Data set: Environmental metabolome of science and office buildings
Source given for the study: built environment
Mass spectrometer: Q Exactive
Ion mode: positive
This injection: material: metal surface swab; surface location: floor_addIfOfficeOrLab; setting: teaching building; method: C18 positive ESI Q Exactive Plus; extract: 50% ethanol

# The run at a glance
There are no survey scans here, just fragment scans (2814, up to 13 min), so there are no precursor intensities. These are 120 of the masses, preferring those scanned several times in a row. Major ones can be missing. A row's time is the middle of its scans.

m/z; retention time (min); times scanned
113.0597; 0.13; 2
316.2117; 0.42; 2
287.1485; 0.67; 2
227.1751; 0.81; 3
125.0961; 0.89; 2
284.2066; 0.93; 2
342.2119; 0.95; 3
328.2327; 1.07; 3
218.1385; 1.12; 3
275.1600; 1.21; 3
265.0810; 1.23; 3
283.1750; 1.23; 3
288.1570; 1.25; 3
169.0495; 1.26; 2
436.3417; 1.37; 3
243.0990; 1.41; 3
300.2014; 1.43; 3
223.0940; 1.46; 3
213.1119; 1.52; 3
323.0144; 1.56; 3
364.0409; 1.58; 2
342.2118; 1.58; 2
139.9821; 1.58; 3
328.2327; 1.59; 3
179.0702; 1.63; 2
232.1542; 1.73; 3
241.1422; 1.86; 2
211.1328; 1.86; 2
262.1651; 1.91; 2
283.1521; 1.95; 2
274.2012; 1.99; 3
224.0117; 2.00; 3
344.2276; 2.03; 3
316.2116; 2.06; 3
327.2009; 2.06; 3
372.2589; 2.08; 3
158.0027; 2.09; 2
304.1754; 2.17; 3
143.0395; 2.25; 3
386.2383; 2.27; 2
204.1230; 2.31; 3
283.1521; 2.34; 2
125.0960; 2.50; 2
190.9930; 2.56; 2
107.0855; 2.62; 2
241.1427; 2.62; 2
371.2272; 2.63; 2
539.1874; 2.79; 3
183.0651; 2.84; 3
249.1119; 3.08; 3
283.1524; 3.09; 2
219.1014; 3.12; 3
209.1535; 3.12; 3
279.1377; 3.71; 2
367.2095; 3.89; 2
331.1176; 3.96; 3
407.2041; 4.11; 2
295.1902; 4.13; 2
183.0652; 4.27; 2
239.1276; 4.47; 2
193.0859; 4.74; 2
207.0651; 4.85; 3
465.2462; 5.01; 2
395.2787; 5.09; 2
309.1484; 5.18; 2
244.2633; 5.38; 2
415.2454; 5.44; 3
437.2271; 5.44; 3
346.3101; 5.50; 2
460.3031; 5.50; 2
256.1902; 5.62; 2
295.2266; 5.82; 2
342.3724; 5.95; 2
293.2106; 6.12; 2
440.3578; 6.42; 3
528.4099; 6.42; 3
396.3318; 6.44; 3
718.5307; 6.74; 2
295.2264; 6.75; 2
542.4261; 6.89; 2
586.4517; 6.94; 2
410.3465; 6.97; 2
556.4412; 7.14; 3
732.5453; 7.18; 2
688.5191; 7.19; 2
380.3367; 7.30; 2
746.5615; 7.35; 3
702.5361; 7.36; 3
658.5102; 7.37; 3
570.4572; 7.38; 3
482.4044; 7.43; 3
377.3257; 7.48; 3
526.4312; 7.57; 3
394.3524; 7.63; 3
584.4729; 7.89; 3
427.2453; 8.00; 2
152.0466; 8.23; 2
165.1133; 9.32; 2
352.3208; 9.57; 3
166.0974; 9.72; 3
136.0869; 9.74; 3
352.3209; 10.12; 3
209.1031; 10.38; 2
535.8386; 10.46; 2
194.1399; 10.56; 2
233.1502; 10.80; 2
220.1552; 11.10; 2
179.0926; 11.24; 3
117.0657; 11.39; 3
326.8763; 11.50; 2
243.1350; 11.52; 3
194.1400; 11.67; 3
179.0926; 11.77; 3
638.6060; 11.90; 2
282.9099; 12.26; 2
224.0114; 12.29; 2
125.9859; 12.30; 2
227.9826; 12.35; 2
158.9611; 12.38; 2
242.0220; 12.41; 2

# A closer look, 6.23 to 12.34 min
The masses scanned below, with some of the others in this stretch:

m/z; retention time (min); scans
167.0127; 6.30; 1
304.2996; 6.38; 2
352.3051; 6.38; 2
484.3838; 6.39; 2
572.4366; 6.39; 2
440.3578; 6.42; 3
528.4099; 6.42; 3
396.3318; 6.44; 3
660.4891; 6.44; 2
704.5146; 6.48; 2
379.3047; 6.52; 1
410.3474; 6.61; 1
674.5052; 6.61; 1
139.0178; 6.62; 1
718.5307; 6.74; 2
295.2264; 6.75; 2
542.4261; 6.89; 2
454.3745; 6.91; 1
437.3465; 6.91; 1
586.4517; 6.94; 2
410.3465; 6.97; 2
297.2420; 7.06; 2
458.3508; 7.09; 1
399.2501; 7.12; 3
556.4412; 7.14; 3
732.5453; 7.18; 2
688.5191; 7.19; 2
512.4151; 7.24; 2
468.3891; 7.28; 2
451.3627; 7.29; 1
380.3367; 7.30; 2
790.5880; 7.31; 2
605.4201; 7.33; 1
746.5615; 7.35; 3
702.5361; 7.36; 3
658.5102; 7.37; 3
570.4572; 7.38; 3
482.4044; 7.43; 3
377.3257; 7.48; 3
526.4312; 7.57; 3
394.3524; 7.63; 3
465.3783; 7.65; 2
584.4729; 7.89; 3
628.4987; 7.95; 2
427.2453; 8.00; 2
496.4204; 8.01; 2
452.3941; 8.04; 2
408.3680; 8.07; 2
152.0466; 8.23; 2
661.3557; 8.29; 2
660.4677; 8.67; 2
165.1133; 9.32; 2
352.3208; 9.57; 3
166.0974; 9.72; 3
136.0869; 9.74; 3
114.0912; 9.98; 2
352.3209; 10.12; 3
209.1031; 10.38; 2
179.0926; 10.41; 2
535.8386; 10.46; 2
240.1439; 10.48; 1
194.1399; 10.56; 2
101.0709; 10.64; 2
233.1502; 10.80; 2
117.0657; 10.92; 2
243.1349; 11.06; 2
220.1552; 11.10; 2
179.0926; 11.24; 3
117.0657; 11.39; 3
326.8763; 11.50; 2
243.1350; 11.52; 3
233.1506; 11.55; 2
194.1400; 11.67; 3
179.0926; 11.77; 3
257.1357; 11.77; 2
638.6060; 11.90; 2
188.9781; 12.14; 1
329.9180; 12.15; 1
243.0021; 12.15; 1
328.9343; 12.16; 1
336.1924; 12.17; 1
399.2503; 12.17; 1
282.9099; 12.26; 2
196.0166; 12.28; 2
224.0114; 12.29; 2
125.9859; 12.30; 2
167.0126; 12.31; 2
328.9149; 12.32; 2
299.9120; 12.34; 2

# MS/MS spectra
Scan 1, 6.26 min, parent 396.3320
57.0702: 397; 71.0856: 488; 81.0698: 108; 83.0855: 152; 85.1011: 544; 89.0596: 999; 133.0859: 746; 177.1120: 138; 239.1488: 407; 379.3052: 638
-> Tentatively 2-[2-[2-[2-(2-decoxyethoxy)ethoxy]ethoxy]ethoxy]ethanol, CCCCCCCCCCOCCOCCOCCOCCOCCO or a related isomer (C20H42O6, [M+NH4]+). Estimated probability 0.50.
Fragment ions: 57.0702 = C4H9+; 71.0856 = C5H11+; 81.0698 = C6H9+; 83.0855 = C6H11+; 85.1011 = C6H13+; 89.0596 = C4H9O2+; 133.0859 = C6H13O3+; 177.1120 = C8H17O4+; 239.1488 = C10H23O6+; 379.3052 = C20H43O6+ (loss of NH3)

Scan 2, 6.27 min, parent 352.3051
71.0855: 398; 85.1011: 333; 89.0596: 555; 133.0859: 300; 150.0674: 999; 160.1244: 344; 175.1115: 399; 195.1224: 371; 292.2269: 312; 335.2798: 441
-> C18H42NO5+; most likely C18H38O5 as [M+NH4]+. No structure assigned. A better scan would help confirm this. Estimated probability 0.81.
Fragment ions: 71.0855 = C5H11+; 85.1011 = C6H13+; 160.1244 = C12H16+•; 195.1224 = C8H19O5+; 335.2798 = C18H39O5+ (loss of NH3)
Ranked candidates for C18H38O5 [M+NH4]+: 7% 2-[2-[2-(2-decoxyethoxy)ethoxy]ethoxy]ethanol, CCCCCCCCCCOCCOCCOCCOCCO; 4% CCCCCCCCOCC(C)OCC(C)OCCOCCO (in silico); 3% CCCCC(CC)COCC(C)OCC(C)OCCOCCO (in silico); 86% something else

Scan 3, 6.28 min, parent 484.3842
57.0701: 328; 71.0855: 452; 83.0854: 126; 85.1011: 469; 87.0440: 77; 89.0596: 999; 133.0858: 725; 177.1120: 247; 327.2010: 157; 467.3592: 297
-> Tentatively CCCCCCCCCCOCCOCCOCCOCCOCCOCCOCCO or a related isomer (C24H50O8, [M+NH4]+). Estimated probability 0.67.
Fragment ions: 57.0701 = C4H9+; 71.0855 = C5H11+; 83.0854 = C6H11+; 85.1011 = C6H13+; 87.0440 = C4H7O2+; 89.0596 = C4H9O2+; 133.0858 = C6H13O3+; 177.1120 = C8H17O4+; 327.2010 = C14H31O8+

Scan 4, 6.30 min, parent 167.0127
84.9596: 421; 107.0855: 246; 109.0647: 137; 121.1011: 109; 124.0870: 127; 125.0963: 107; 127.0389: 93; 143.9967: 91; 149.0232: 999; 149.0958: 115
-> Reads as inorganic or metal-containing ion. A better scan would help confirm this. Estimated probability 0.78.

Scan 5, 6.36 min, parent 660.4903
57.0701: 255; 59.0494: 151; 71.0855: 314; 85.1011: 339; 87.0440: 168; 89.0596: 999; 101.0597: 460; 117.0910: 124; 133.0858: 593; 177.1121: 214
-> Tentatively CCCCCCCCCCOCCOCCOCCOCCOCCOCCOCCOCCOCCOCCOCCO or a related isomer (C32H66O12, [M+NH4]+). Estimated probability 0.56.
Fragment ions: 57.0701 = C4H9+; 59.0494 = C3H7O+; 71.0855 = C5H11+; 85.1011 = C6H13+; 87.0440 = C4H7O2+; 89.0596 = C4H9O2+; 101.0597 = C5H9O2+; 117.0910 = C6H13O2+; 133.0858 = C6H13O3+; 177.1121 = C8H17O4+

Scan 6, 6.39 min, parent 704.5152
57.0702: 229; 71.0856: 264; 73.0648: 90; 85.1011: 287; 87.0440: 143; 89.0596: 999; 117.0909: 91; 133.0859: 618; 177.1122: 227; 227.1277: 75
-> Tentatively CCCCCCCCCCOCCOCCOCCOCCOCCOCCOCCOCCOCCOCCOCCOCCO or a related isomer (C34H70O13, [M+NH4]+). Estimated probability 0.56. Likely class: Organooxygen compounds.
Fragment ions: 57.0702 = C4H9+; 71.0856 = C5H11+; 73.0648 = C4H9O+; 85.1011 = C6H13+; 87.0440 = C4H7O2+; 89.0596 = C4H9O2+; 117.0909 = C6H13O2+; 133.0859 = C6H13O3+; 177.1122 = C8H17O4+; 227.1277 = C12H19O4+

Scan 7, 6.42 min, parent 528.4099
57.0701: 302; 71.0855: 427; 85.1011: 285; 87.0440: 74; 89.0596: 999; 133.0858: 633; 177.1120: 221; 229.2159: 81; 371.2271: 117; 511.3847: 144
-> Likely CCCCCCCCCCOCCOCCOCCOCCOCCOCCOCCOCCO or a close isomer (C26H54O9, [M+NH4]+). Estimated probability 0.70.
Fragment ions: 57.0701 = C4H9+; 71.0855 = C5H11+; 85.1011 = C6H13+; 87.0440 = C4H7O2+; 89.0596 = C4H9O2+; 133.0858 = C6H13O3+; 177.1120 = C8H17O4+; 229.2159 = C14H29O2+; 371.2271 = C16H35O9+; 511.3847 = C26H55O9+ (loss of NH3)

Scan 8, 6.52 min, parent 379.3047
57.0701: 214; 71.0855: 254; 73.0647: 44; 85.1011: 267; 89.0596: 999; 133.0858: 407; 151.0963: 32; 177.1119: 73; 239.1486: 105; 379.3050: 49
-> This mass peaks at the same time as that of scan 1, and together they fit one molecule, C20H42O6, as [M+NH4]+ there and [M+H]+ here. Tentatively 2-[2-[2-[2-(2-decoxyethoxy)ethoxy]ethoxy]ethoxy]ethanol, CCCCCCCCCCOCCOCCOCCOCCOCCO or a related isomer (C20H42O6, [M+H]+). Estimated probability 0.63.
Fragment ions: 57.0701 = C4H9+; 71.0855 = C5H11+; 73.0647 = C4H9O+; 85.1011 = C6H13+; 89.0596 = C4H9O2+; 133.0858 = C6H13O3+; 177.1119 = C8H17O4+; 239.1486 = C10H23O6+; 379.3050 = C20H43O6+ (precursor)

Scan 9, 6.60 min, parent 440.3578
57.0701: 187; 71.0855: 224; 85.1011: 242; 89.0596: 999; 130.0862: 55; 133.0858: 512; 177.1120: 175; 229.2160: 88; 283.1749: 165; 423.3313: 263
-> Tentatively CCCCCCCCCCOCCOCCOCCOCCOCCOCCO or a related isomer (C22H46O7, [M+NH4]+). Estimated probability 0.64.
Fragment ions: 57.0701 = C4H9+; 71.0855 = C5H11+; 85.1011 = C6H13+; 89.0596 = C4H9O2+; 133.0858 = C6H13O3+; 177.1120 = C8H17O4+; 229.2160 = C14H29O2+; 283.1749 = C12H27O7+; 423.3313 = C22H47O7+ (loss of NH3)

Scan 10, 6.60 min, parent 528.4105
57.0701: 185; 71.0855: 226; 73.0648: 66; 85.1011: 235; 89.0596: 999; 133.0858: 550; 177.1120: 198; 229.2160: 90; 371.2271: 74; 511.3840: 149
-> Likely CCCCCCCCCCOCCOCCOCCOCCOCCOCCOCCOCCO or a close isomer (C26H54O9, [M+NH4]+). Estimated probability 0.71.
Fragment ions: 57.0701 = C4H9+; 71.0855 = C5H11+; 73.0648 = C4H9O+; 85.1011 = C6H13+; 89.0596 = C4H9O2+; 133.0858 = C6H13O3+; 177.1120 = C8H17O4+; 229.2160 = C14H29O2+; 371.2271 = C16H35O9+; 511.3840 = C26H55O9+ (loss of NH3)

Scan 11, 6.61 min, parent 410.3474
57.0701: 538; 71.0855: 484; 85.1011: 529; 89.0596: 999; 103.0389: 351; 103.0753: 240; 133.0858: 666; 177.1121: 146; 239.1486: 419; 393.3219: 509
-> Tentatively 2-[2-[2-[2-(2-undecoxyethoxy)ethoxy]ethoxy]ethoxy]ethanol, CCCCCCCCCCCOCCOCCOCCOCCOCCO or a related isomer (C21H44O6, [M+NH4]+). Estimated probability 0.55.
Fragment ions: 57.0701 = C4H9+; 71.0855 = C5H11+; 85.1011 = C6H13+; 103.0389 = C4H7O3+; 103.0753 = C5H11O2+; 239.1486 = C10H23O6+; 393.3219 = C21H45O6+ (loss of NH3)

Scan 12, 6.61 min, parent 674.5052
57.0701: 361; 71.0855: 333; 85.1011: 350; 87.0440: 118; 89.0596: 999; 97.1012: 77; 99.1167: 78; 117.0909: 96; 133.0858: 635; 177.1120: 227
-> Tentatively CCCCCCCCCCCOCCOCCOCCOCCOCCOCCOCCOCCOCCOCCOCCO or a related isomer (C33H68O12, [M+NH4]+). Estimated probability 0.59.
Fragment ions: 57.0701 = C4H9+; 71.0855 = C5H11+; 85.1011 = C6H13+; 87.0440 = C4H7O2+; 89.0596 = C4H9O2+; 97.1012 = C7H13+; 99.1167 = C7H15+; 117.0909 = C6H13O2+; 133.0858 = C6H13O3+; 177.1120 = C8H17O4+

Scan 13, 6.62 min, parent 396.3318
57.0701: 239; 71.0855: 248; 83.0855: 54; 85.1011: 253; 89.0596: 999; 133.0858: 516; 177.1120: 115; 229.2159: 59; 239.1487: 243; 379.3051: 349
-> Tentatively 2-[2-[2-[2-(2-decoxyethoxy)ethoxy]ethoxy]ethoxy]ethanol, CCCCCCCCCCOCCOCCOCCOCCOCCO or a related isomer (C20H42O6, [M+NH4]+). Estimated probability 0.52.
Fragment ions: 57.0701 = C4H9+; 71.0855 = C5H11+; 83.0855 = C6H11+; 85.1011 = C6H13+; 89.0596 = C4H9O2+; 133.0858 = C6H13O3+; 177.1120 = C8H17O4+; 239.1487 = C10H23O6+; 379.3051 = C20H43O6+ (loss of NH3)

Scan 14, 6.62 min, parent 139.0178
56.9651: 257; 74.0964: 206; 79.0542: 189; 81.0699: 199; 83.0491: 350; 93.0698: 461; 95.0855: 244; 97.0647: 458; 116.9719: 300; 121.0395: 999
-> No confident formula. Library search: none.

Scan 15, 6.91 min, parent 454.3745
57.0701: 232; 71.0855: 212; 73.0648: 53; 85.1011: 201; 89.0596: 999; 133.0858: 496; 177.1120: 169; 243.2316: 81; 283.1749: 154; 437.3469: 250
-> Tentatively CCCCCCCCCCCOCCOCCOCCOCCOCCOCCO or a related isomer (C23H48O7, [M+NH4]+). Estimated probability 0.67.
Fragment ions: 57.0701 = C4H9+; 71.0855 = C5H11+; 73.0648 = C4H9O+; 85.1011 = C6H13+; 89.0596 = C4H9O2+; 133.0858 = C6H13O3+; 177.1120 = C8H17O4+; 243.2316 = C15H31O2+; 283.1749 = C12H27O7+; 437.3469 = C23H49O7+ (loss of NH3)

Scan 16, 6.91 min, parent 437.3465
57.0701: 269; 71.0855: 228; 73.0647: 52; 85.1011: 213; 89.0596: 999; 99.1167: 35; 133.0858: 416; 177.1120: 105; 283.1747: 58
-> Appears at about the same time as scan 15, and the two masses fit one molecule, C23H48O7, as [M+NH4]+ there and [M+H]+ here. Tentatively CCCCCCCCCCCOCCOCCOCCOCCOCCOCCO or a related isomer (C23H48O7, [M+H]+). Estimated probability 0.60. Likely class: Organooxygen compounds.
Fragment ions: 57.0701 = C4H9+; 71.0855 = C5H11+; 73.0647 = C4H9O+; 85.1011 = C6H13+; 89.0596 = C4H9O2+; 133.0858 = C6H13O3+; 177.1120 = C8H17O4+; 283.1747 = C12H27O7+

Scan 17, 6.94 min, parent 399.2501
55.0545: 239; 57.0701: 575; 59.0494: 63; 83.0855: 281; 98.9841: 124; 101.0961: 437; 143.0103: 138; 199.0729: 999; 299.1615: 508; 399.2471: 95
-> Likely Tri(butoxyethyl)phosphate, CCCCOCCOP(=O)(OCCOCCCC)OCCOCCCC (C18H39O7P, [M+H]+). Estimated probability 0.80.
Fragment ions: 55.0545 = C4H7+; 57.0701 = C4H9+; 59.0494 = C3H7O+; 83.0855 = C6H11+; 98.9841 = H4O4P+; 101.0961 = C6H13O+; 143.0103 = C2H8O5P+; 199.0729 = C6H16O5P+; 299.1615 = C12H28O6P+; 399.2471 = C18H40O7P+ (precursor)
Ranked candidates for C18H39O7P [M+H]+: 80% Tri(butoxyethyl)phosphate, CCCCOCCOP(=O)(OCCOCCCC)OCCOCCCC; 20% something else

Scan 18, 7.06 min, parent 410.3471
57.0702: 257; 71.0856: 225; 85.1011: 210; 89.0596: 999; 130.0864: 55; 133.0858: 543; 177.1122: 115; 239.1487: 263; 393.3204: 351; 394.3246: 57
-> Tentatively 2-[2-[2-[2-(2-undecoxyethoxy)ethoxy]ethoxy]ethoxy]ethanol, CCCCCCCCCCCOCCOCCOCCOCCOCCO or a related isomer (C21H44O6, [M+NH4]+). Estimated probability 0.56.
Fragment ions: 57.0702 = C4H9+; 71.0856 = C5H11+; 85.1011 = C6H13+; 239.1487 = C10H23O6+; 393.3204 = C21H45O6+ (loss of NH3)

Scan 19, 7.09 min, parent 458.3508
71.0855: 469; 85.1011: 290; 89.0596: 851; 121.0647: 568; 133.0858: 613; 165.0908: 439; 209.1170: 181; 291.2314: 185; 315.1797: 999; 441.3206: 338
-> Low-mass fragments fit 133.0858 C6H13O3+, 121.0647 C8H9O+, 89.0596 C4H9O2+, 85.1011 C6H13+, 71.0855 C5H11+. Possible markers: 133.0858 (polyethylene glycol unit), 89.0596 (polyethylene glycol unit). No confident formula. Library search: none.

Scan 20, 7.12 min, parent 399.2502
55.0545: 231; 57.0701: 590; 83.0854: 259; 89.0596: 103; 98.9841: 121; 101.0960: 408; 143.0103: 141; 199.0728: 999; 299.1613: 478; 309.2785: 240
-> Likely Tri(butoxyethyl)phosphate, CCCCOCCOP(=O)(OCCOCCCC)OCCOCCCC (C18H39O7P, [M+H]+). Estimated probability 0.78.
Fragment ions: 55.0545 = C4H7+; 57.0701 = C4H9+; 83.0854 = C6H11+; 89.0596 = C4H9O2+; 98.9841 = H4O4P+; 101.0960 = C6H13O+; 143.0103 = C2H8O5P+; 199.0728 = C6H16O5P+; 299.1613 = C12H28O6P+
Ranked candidates for C18H39O7P [M+H]+: 78% Tri(butoxyethyl)phosphate, CCCCOCCOP(=O)(OCCOCCCC)OCCOCCCC; 22% something else

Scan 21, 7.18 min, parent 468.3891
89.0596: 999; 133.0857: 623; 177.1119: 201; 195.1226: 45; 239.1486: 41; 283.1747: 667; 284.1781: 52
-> C24H54NO7+; most likely C24H50O7 as [M+NH4]+. No structure assigned. Estimated probability 0.84.
Fragment ions: 195.1226 = C8H19O5+; 239.1486 = C10H23O6+; 283.1747 = C12H27O7+
Ranked candidates for C24H50O7 [M+NH4]+: 38% Hexaethylene glycol monododecyl ether, CCCCCCCCCCCCOCCOCCOCCOCCOCCOCCO; 5% CCCCCCCCCCC(C)OCCOCCOCCOCCOCCOCCO (in silico); 57% something else

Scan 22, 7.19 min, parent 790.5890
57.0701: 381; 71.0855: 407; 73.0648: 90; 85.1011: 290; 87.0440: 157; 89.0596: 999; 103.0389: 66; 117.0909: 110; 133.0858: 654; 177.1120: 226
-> C39H84NO14+; most likely C39H80O14 as [M+NH4]+. No structure assigned. Estimated probability 0.90. Likely class: Organooxygen compounds.
Fragment ions: 57.0701 = C4H9+; 71.0855 = C5H11+; 73.0648 = C4H9O+; 85.1011 = C6H13+; 87.0440 = C4H7O2+; 89.0596 = C4H9O2+; 103.0389 = C4H7O3+; 117.0909 = C6H13O2+; 133.0858 = C6H13O3+; 177.1120 = C8H17O4+
Ranked candidates for C39H80O14 [M+NH4]+: 26% CCCCCCCCCCCCCOCCOCCOCCOCCOCCOCCOCCOCCOCCOCCOCCOCCOCCO; 5% CC(C)CCCCCCCCCCOCCOCCOCCOCCOCCOCCOCCOCCOCCOCCOCCOCCOCCO; 69% something else

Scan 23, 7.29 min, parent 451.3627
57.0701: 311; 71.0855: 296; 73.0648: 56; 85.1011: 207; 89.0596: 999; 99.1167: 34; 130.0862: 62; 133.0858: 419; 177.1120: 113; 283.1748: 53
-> Appears at about the same time as scan 21, and the two masses fit one molecule, C24H50O7, as [M+NH4]+ there and [M+H]+ here. Tentatively Hexaethylene glycol monododecyl ether, CCCCCCCCCCCCOCCOCCOCCOCCOCCOCCO or a related isomer (C24H50O7, [M+H]+). Estimated probability 0.56. Likely class: Organooxygen compounds.
Fragment ions: 57.0701 = C4H9+; 71.0855 = C5H11+; 73.0648 = C4H9O+; 85.1011 = C6H13+; 283.1748 = C12H27O7+

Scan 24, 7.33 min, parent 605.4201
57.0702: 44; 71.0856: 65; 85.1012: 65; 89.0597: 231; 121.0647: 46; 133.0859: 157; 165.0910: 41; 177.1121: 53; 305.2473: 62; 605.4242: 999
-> Low-mass fragments fit 165.0910 C10H13O2+, 133.0859 C6H13O3+, 121.0647 C8H9O+, 89.0597 C4H9O2+, 85.1012 C6H13+, 71.0856 C5H11+, 57.0702 C4H9+. Possible markers: 133.0859 (polyethylene glycol unit), 89.0597 (polyethylene glycol unit). No confident formula. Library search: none.

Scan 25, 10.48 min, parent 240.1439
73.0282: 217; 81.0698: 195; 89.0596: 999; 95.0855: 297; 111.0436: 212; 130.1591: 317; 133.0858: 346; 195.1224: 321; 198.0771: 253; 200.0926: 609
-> Best ion formula, uncertain: C9H22NO6+. This spectrum alone may not be enough to confirm it. Estimated probability 0.75.
Fragment ions: 73.0282 = C3H5O2+; 81.0698 = C6H9+; 89.0596 = C4H9O2+; 95.0855 = C7H11+; 111.0436 = C6H7O2+; 133.0858 = C6H13O3+; 195.1224 = C8H19O5+ (loss of CH3NO)

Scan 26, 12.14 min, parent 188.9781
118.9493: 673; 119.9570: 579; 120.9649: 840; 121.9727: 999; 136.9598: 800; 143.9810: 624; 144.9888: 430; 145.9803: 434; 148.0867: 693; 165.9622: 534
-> Reads as inorganic or metal-containing ion. Estimated probability 0.80.

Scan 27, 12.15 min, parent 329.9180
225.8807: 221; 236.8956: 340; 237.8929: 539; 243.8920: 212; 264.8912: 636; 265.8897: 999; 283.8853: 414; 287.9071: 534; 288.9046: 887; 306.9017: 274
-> Reads as inorganic or metal-containing ion. Estimated probability 0.80.

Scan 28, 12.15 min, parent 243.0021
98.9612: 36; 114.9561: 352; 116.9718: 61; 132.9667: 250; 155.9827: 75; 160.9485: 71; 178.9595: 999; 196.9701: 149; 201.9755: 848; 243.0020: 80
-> Reads as inorganic or metal-containing ion. Estimated probability 0.80.

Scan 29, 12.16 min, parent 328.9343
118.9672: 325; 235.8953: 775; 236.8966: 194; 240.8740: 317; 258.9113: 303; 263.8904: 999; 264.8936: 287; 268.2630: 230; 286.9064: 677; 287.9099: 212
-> Reads as inorganic or metal-containing ion. Estimated probability 0.80.

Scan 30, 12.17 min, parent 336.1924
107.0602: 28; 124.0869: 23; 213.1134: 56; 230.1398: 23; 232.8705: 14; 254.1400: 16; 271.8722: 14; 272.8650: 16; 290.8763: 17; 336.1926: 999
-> Best ion formula, uncertain: C18H22N7+. Estimated probability 0.83.
Fragment ions: 107.0602 = C6H7N2+; 124.0869 = C6H10N3+; 213.1134 = C12H13N4+; 230.1398 = C12H16N5+; 254.1400 = C14H16N5+ (loss of C4H6N2); 336.1926 = C18H22N7+ (precursor)
Ranked candidates for C18H21N7 [M+H]+: 13% CC1=CC(C)=NC2N=C(CCc3nc(-c4cccnc4)cn3C)NN12; 4% CC1=CN=C(C)C2N=C(CCc3nc(-c4ccncc4)cn3C)NN12; 3% CC1=CN=C(C)C2N=C(CCc3nc(-c4cccnc4)cn3C)NN12; 80% something else

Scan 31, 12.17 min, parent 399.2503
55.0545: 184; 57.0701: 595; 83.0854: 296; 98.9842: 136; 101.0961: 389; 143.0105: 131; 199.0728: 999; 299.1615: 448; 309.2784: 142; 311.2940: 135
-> Likely Tri(butoxyethyl)phosphate, CCCCOCCOP(=O)(OCCOCCCC)OCCOCCCC (C18H39O7P, [M+H]+). Estimated probability 0.77.
Fragment ions: 55.0545 = C4H7+; 57.0701 = C4H9+; 83.0854 = C6H11+; 98.9842 = H4O4P+; 101.0961 = C6H13O+; 143.0105 = C2H8O5P+; 199.0728 = C6H16O5P+; 299.1615 = C12H28O6P+
Ranked candidates for C18H39O7P [M+H]+: 77% Tri(butoxyethyl)phosphate, CCCCOCCOP(=O)(OCCOCCCC)OCCOCCCC; 23% something else

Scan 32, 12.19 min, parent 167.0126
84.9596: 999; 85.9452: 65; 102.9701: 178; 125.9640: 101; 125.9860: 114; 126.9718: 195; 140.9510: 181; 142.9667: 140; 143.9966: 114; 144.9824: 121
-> Reads as inorganic or metal-containing ion. Estimated probability 0.80.

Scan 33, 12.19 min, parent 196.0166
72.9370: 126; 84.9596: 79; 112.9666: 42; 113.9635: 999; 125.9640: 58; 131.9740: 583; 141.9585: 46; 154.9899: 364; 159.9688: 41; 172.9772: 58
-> Reads as inorganic or metal-containing ion. Estimated probability 0.80.

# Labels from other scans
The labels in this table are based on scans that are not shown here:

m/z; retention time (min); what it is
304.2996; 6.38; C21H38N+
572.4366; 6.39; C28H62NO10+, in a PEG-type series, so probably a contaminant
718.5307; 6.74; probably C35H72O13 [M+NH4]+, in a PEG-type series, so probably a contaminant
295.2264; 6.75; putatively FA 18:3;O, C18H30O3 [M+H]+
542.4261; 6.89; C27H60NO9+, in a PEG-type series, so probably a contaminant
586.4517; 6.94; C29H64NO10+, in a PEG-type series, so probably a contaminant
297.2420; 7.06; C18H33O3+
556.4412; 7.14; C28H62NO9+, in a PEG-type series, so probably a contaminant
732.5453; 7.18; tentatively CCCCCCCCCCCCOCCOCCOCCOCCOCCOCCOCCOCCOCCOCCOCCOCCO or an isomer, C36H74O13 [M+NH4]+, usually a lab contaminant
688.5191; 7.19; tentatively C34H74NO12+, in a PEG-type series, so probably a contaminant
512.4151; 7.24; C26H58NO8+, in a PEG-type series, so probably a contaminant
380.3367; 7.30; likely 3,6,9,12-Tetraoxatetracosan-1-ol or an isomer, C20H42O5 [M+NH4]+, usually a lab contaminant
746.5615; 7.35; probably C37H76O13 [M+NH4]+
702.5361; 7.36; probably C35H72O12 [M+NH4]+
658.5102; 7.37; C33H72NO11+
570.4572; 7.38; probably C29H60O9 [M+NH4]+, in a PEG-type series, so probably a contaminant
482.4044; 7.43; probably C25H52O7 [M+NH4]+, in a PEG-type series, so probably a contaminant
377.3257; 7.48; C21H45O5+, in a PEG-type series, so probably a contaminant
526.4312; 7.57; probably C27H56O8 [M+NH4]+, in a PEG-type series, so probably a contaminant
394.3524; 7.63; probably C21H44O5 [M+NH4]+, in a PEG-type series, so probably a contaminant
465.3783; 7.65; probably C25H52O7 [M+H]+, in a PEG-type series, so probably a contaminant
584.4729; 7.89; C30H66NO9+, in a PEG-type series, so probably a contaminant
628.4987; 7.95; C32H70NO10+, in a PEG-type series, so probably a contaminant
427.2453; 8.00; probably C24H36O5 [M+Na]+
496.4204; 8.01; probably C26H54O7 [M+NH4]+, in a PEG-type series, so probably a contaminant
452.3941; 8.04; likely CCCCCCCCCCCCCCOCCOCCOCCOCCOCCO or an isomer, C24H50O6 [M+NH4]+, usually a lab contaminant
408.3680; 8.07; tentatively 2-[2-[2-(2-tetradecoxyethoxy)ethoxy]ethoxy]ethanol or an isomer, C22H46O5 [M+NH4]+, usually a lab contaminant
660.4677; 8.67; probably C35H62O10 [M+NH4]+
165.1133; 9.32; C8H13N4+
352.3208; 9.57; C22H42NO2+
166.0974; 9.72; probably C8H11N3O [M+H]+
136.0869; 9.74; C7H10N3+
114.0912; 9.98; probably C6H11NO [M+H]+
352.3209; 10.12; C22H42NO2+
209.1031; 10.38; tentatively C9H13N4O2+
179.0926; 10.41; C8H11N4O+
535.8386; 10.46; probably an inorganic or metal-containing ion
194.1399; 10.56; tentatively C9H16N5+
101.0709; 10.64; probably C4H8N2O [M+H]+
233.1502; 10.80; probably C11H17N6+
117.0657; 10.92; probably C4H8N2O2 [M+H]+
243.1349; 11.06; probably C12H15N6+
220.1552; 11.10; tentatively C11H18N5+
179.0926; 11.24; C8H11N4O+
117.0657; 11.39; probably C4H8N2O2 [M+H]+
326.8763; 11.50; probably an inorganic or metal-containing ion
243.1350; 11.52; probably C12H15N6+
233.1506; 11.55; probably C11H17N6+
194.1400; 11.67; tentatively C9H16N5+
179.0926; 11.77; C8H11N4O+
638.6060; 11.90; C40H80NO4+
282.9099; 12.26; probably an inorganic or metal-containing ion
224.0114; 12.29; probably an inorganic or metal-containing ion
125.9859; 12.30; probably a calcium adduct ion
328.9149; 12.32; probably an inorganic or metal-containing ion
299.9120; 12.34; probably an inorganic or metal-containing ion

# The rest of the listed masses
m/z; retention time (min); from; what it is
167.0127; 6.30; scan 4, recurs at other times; probably an inorganic or metal-containing ion (perhaps background, or a peak's tail)
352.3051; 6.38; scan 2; probably C18H38O5 [M+NH4]+, in a PEG-type series, so probably a contaminant
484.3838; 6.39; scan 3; tentatively CCCCCCCCCCOCCOCCOCCOCCOCCOCCOCCO or an isomer, C24H50O8 [M+NH4]+, usually a lab contaminant
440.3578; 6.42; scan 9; tentatively CCCCCCCCCCOCCOCCOCCOCCOCCOCCO or an isomer, C22H46O7 [M+NH4]+, usually a lab contaminant
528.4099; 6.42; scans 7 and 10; likely CCCCCCCCCCOCCOCCOCCOCCOCCOCCOCCOCCO or an isomer, C26H54O9 [M+NH4]+, usually a lab contaminant
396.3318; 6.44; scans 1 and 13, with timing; probably [M+NH4]+ of the molecule that gives 379.3047 (C20H42O6), usually a lab contaminant
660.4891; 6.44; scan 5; tentatively CCCCCCCCCCOCCOCCOCCOCCOCCOCCOCCOCCOCCOCCOCCO or an isomer, C32H66O12 [M+NH4]+, usually a lab contaminant
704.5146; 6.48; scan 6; tentatively CCCCCCCCCCOCCOCCOCCOCCOCCOCCOCCOCCOCCOCCOCCOCCO or an isomer, C34H70O13 [M+NH4]+, usually a lab contaminant
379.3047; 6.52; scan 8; tentatively 2-[2-[2-[2-(2-decoxyethoxy)ethoxy]ethoxy]ethoxy]ethanol or an isomer, C20H42O6 [M+H]+, usually a lab contaminant
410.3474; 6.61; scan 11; tentatively 2-[2-[2-[2-(2-undecoxyethoxy)ethoxy]ethoxy]ethoxy]ethanol or an isomer, C21H44O6 [M+NH4]+, usually a lab contaminant
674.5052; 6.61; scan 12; tentatively CCCCCCCCCCCOCCOCCOCCOCCOCCOCCOCCOCCOCCOCCOCCO or an isomer, C33H68O12 [M+NH4]+, usually a lab contaminant
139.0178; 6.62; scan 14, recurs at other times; unassigned (perhaps background, or a peak's tail)
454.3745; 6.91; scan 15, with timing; probably [M+NH4]+ of the molecule that gives 437.3465 (tentatively CCCCCCCCCCCOCCOCCOCCOCCOCCOCCO or an isomer), usually a lab contaminant
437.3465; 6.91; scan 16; tentatively CCCCCCCCCCCOCCOCCOCCOCCOCCOCCO or an isomer, C23H48O7 [M+H]+, usually a lab contaminant
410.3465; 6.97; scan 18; tentatively 2-[2-[2-[2-(2-undecoxyethoxy)ethoxy]ethoxy]ethoxy]ethanol or an isomer, C21H44O6 [M+NH4]+, usually a lab contaminant
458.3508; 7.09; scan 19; unassigned
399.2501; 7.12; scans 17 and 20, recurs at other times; likely Tri(butoxyethyl)phosphate, C18H39O7P [M+H]+, usually a lab contaminant (perhaps background, or a peak's tail)
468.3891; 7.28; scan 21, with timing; probably [M+NH4]+ of the molecule that gives 451.3627 (tentatively Hexaethylene glycol monododecyl ether or an isomer), usually a lab contaminant
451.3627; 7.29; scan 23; tentatively Hexaethylene glycol monododecyl ether or an isomer, C24H50O7 [M+H]+, usually a lab contaminant
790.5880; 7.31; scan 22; probably C39H80O14 [M+NH4]+
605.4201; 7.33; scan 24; unassigned
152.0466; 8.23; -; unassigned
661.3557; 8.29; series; probably a PEG-type polymer or detergent, in a series with steps of C2H4O
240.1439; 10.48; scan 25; tentatively C9H22NO6+
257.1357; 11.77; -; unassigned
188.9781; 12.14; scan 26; probably an inorganic or metal-containing ion
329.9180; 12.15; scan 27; probably an inorganic or metal-containing ion
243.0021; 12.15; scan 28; probably an inorganic or metal-containing ion
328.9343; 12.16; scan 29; probably an inorganic or metal-containing ion
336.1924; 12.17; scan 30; tentatively C18H22N7+
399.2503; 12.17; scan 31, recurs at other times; likely Tri(butoxyethyl)phosphate, C18H39O7P [M+H]+, usually a lab contaminant (perhaps background, or a peak's tail)
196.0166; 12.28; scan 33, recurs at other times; probably an inorganic or metal-containing ion (perhaps background, or a peak's tail)
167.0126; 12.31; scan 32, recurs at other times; probably an inorganic or metal-containing ion (perhaps background, or a peak's tail)

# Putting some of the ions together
- At 6.52 min, 2 masses probably come from one molecule, tentatively 2-[2-[2-[2-(2-decoxyethoxy)ethoxy]ethoxy]ethoxy]ethanol or an isomer (C20H42O6), usually a lab contaminant: 379.3047 [M+H]+ and 396.3318 [M+NH4]+.
- At 6.91 min, 2 masses probably come from one molecule, tentatively CCCCCCCCCCCOCCOCCOCCOCCOCCOCCO or an isomer (C23H48O7), usually a lab contaminant: 437.3465 [M+H]+ and 454.3745 [M+NH4]+.
- At 7.29 min, 2 masses probably come from one molecule, tentatively Hexaethylene glycol monododecyl ether or an isomer (C24H50O7), usually a lab contaminant: 451.3627 [M+H]+ and 468.3891 [M+NH4]+.